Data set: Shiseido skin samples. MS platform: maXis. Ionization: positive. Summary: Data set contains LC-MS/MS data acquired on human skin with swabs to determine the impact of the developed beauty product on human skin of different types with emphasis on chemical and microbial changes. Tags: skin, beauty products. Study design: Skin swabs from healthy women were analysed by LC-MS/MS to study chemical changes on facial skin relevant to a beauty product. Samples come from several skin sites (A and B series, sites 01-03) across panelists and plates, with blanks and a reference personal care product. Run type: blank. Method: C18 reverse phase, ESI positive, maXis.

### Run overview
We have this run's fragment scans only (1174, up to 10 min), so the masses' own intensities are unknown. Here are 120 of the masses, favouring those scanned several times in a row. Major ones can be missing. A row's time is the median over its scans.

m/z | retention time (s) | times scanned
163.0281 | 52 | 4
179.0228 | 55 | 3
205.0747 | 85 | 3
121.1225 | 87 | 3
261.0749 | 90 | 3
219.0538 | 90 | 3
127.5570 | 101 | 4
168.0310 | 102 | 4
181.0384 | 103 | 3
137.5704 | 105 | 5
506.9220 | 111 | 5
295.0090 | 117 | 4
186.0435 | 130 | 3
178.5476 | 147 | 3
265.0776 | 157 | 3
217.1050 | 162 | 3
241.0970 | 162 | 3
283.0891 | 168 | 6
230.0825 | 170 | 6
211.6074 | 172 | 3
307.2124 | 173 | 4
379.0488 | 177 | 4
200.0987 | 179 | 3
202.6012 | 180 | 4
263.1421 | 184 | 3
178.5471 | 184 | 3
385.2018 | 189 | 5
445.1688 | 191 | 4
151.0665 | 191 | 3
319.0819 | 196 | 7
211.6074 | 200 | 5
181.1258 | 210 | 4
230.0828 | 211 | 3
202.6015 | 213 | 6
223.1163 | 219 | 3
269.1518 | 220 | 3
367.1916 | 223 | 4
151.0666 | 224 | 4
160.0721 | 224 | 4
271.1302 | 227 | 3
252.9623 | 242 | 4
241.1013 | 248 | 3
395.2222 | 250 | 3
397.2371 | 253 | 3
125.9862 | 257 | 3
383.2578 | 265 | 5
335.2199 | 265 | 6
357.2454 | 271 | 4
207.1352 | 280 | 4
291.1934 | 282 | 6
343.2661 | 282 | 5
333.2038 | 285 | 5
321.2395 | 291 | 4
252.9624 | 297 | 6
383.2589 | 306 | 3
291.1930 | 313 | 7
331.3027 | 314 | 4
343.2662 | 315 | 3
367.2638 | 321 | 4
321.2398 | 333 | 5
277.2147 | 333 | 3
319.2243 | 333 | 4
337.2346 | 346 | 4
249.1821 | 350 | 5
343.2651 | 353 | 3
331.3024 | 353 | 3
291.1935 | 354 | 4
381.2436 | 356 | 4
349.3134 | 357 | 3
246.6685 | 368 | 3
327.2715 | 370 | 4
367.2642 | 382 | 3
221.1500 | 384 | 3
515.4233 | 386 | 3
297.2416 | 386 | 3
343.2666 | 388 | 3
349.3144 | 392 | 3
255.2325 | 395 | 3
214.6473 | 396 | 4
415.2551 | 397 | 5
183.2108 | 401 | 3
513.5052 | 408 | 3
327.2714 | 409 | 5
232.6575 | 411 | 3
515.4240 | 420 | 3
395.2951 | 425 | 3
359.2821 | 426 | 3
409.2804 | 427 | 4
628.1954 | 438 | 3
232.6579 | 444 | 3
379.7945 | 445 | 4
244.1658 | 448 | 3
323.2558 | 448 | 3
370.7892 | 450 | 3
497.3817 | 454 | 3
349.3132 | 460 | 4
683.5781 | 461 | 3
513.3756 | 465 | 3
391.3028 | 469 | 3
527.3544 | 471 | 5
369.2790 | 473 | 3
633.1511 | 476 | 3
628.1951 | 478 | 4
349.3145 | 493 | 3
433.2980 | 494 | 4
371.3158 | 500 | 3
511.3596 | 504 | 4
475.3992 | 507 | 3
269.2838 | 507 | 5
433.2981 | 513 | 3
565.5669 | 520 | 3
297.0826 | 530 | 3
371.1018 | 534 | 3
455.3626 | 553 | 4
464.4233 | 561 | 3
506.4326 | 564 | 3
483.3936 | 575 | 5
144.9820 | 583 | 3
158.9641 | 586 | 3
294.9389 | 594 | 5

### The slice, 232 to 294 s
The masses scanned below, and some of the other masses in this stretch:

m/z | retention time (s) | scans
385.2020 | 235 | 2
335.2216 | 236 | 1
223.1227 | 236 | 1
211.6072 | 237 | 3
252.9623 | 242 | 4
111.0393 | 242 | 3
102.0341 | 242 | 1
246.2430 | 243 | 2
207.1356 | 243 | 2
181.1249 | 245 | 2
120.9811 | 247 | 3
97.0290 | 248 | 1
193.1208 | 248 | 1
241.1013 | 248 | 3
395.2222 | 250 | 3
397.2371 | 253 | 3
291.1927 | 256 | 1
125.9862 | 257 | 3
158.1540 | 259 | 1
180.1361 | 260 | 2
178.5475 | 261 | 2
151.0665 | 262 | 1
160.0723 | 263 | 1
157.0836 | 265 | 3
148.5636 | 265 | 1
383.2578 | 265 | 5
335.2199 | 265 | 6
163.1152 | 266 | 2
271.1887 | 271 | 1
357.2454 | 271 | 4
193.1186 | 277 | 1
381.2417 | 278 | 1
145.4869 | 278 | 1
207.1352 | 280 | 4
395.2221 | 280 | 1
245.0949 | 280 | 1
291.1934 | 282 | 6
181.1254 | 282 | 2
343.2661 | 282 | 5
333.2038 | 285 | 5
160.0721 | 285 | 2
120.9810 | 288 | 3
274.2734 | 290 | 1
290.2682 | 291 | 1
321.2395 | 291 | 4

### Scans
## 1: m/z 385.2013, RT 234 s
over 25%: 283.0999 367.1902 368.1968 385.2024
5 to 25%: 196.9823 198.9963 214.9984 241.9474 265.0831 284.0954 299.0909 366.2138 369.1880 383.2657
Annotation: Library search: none. Formula: undetermined. Mass differences fit H2O to 367.1902.

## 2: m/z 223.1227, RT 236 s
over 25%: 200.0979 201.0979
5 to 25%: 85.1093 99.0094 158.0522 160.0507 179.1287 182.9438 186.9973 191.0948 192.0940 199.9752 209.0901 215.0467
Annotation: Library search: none. Formula: undetermined. Mass differences fit CH4O to 191.0948.

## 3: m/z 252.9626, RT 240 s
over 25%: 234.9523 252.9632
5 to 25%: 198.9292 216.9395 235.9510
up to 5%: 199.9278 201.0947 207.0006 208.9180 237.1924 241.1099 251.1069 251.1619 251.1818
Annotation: Likely inorganic or metal-containing ion.

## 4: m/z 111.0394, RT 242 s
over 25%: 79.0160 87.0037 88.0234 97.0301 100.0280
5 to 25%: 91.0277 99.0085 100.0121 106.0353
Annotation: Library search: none. Formula: undetermined.

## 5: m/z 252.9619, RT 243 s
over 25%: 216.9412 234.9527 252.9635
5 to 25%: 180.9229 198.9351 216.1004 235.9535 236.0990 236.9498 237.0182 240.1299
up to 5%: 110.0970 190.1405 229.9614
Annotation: Likely inorganic or metal-containing ion.

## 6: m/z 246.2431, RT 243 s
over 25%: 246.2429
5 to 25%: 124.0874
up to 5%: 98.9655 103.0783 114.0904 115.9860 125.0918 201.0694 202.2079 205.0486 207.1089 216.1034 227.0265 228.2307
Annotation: Best ion formula, uncertain: C14H32NO2+.

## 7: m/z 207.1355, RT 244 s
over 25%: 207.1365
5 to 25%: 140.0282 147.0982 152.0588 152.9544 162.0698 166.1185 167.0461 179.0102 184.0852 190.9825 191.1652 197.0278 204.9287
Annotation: The ion is C11H20NaO2+. This ion alone may not settle the call.

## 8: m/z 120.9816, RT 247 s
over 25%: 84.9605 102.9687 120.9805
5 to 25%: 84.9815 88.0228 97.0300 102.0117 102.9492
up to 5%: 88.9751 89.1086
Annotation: Reads as calcium adduct ion (CaCH5O4+). A better scan would help confirm this.

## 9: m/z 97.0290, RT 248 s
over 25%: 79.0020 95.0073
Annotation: Best ion formula, uncertain: C5H5O2+. A better scan would help confirm this.

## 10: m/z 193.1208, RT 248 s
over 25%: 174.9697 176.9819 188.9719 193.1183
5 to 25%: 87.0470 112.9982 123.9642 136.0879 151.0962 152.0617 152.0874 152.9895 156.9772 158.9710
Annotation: Best ion formula, uncertain: C10H18NaO2+. This ion alone may not settle the call. Some main peaks are unassigned, so the spectrum may be mixed.

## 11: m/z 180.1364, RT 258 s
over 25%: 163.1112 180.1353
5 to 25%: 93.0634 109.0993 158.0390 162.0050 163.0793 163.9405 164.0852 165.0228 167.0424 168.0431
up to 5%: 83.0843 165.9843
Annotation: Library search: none. Formula: undetermined. Mass differences fit NH3 to 163.1112. By mass alone: 83.0843 C6H11+.

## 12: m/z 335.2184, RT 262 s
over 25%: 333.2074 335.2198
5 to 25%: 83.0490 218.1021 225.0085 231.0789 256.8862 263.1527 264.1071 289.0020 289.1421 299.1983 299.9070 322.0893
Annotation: Best ion formula, uncertain: C18H32NaO4+. This ion alone may not settle the call. Some main peaks are unassigned, so the spectrum may be mixed.

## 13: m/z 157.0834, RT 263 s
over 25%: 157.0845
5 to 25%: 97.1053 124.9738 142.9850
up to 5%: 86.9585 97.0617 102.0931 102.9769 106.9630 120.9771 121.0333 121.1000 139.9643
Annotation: Best ion formula, uncertain: C6H14NaO3+. A better scan would help confirm this.

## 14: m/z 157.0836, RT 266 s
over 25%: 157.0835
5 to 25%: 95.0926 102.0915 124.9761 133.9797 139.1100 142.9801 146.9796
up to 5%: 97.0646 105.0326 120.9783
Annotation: Best ion formula, uncertain: C6H14NaO3+. A better scan would help confirm this.

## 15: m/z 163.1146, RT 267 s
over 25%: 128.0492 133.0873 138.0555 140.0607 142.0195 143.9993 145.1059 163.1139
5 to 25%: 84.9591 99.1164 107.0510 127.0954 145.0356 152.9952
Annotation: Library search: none. Formula: undetermined. Mass differences fit C4H8 to 107.0510. By mass alone: 99.1164 C7H15+.

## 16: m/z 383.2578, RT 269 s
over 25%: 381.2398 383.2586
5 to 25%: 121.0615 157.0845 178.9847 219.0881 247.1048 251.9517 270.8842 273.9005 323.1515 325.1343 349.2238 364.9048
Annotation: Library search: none. Formula: undetermined.

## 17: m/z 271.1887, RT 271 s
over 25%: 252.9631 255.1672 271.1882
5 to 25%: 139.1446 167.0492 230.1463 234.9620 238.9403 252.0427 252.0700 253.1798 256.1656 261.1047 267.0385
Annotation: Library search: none. Formula: undetermined. Mass differences fit H2O to 253.1798, C5H8O4 to 139.1446.

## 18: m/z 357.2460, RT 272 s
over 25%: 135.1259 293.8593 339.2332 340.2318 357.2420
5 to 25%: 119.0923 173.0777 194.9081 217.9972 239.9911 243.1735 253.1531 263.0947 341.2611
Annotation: Best ion formula, uncertain: C23H33O3+. This spectrum alone may not be enough to confirm it. Some main peaks are unassigned, so the spectrum may be mixed.

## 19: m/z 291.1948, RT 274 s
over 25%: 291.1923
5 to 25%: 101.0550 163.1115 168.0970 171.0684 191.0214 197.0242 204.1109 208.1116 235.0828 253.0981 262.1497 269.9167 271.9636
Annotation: Best ion formula, uncertain: C16H28NaO3+. This ion alone may not settle the call.

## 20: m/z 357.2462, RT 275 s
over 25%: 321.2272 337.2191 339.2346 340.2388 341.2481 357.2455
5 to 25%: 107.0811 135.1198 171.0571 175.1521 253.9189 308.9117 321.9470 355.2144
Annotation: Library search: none. Formula: undetermined. Mass differences fit H2O to 339.2346, 2 H2O to 321.2272.

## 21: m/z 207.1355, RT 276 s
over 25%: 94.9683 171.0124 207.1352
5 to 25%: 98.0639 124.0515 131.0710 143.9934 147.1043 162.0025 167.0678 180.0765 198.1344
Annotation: Best ion formula, uncertain: C11H20NaO2+. This ion alone may not settle the call. Some main peaks are unassigned, so the spectrum may be mixed.

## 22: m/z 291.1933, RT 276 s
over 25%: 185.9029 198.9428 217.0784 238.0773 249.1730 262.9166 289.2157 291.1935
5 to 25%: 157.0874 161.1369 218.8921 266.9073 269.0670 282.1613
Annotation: Best ion formula, uncertain: C16H28NaO3+. This ion alone may not settle the call. Some main peaks are unassigned, so the spectrum may be mixed.

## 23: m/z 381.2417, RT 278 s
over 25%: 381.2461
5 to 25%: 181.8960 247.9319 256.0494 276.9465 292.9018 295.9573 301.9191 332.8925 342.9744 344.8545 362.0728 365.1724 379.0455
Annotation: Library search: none. Formula: undetermined.

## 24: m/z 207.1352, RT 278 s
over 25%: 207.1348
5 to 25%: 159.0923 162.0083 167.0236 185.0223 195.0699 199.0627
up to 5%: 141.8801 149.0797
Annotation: Best ion formula, uncertain: C11H20NaO2+. This ion alone may not settle the call.

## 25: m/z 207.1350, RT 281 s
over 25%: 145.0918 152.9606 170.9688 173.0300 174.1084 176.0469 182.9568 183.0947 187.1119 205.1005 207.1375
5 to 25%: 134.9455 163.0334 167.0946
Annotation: Best ion formula, uncertain: C11H20NaO2+. This ion alone may not settle the call. Some main peaks are unassigned, so the spectrum may be mixed.

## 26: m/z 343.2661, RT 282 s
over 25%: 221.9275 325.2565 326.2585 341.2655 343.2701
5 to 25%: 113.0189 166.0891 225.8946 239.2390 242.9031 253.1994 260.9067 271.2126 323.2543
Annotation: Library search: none. Formula: undetermined. Mass differences fit H2O to 325.2565.

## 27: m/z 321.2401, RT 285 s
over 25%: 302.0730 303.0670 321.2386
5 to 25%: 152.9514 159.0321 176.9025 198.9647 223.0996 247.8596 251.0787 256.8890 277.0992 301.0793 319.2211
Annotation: Best ion formula, uncertain: C18H34NaO3+. This ion alone may not settle the call. Some main peaks are unassigned, so the spectrum may be mixed.

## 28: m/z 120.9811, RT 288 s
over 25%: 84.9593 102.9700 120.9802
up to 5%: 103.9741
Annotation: Likely inorganic or metal-containing ion. A better scan would help confirm this.

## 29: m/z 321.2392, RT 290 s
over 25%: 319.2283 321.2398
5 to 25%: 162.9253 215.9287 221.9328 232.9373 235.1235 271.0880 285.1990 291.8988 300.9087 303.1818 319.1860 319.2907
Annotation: Best ion formula, uncertain: C18H34NaO3+. This ion alone may not settle the call.

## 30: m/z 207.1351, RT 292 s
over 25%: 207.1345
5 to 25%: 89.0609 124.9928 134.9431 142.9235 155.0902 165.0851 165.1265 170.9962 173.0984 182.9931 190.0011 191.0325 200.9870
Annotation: The ion is C11H20NaO2+. This ion alone may not settle the call.

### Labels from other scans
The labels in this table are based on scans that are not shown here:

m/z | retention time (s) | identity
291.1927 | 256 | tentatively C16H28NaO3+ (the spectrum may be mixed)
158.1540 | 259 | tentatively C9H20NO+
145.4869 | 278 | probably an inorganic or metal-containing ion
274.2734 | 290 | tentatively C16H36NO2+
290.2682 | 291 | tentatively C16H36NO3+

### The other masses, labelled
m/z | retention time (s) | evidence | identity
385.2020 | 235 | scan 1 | unknown
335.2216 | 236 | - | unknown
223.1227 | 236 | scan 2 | unknown
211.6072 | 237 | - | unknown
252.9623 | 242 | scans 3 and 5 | probably an inorganic or metal-containing ion
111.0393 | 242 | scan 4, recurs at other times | unknown (perhaps background, or a peak's tail)
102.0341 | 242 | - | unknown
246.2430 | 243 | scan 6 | tentatively C14H32NO2+
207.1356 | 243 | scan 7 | probably C11H20NaO2+
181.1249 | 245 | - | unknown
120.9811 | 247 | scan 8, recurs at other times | probably a calcium adduct ion (perhaps background, or a peak's tail)
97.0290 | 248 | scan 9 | tentatively C5H5O2+
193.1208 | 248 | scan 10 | tentatively C10H18NaO2+ (the spectrum may be mixed)
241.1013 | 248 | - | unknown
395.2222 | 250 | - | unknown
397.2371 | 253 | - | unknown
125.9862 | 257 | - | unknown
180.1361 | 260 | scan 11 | unknown
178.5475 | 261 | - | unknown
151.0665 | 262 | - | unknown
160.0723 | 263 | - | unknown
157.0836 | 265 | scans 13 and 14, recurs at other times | tentatively C6H14NaO3+ (perhaps background, or a peak's tail)
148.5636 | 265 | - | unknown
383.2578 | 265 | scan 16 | unknown
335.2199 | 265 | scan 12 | tentatively C18H32NaO4+ (the spectrum may be mixed)
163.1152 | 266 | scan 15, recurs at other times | unknown (perhaps background, or a peak's tail)
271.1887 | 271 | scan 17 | unknown
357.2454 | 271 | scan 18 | tentatively C23H33O3+ (the spectrum may be mixed)
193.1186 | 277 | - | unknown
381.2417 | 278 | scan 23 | unknown
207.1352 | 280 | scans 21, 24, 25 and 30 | tentatively C11H20NaO2+ (the spectrum may be mixed)
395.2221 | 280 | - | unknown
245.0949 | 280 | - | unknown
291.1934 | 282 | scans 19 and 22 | tentatively C16H28NaO3+
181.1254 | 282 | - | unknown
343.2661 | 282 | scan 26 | unknown
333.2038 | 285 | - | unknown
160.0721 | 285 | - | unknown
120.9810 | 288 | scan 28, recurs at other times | probably an inorganic or metal-containing ion (perhaps background, or a peak's tail)
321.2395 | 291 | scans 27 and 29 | tentatively C18H34NaO3+ (the spectrum may be mixed)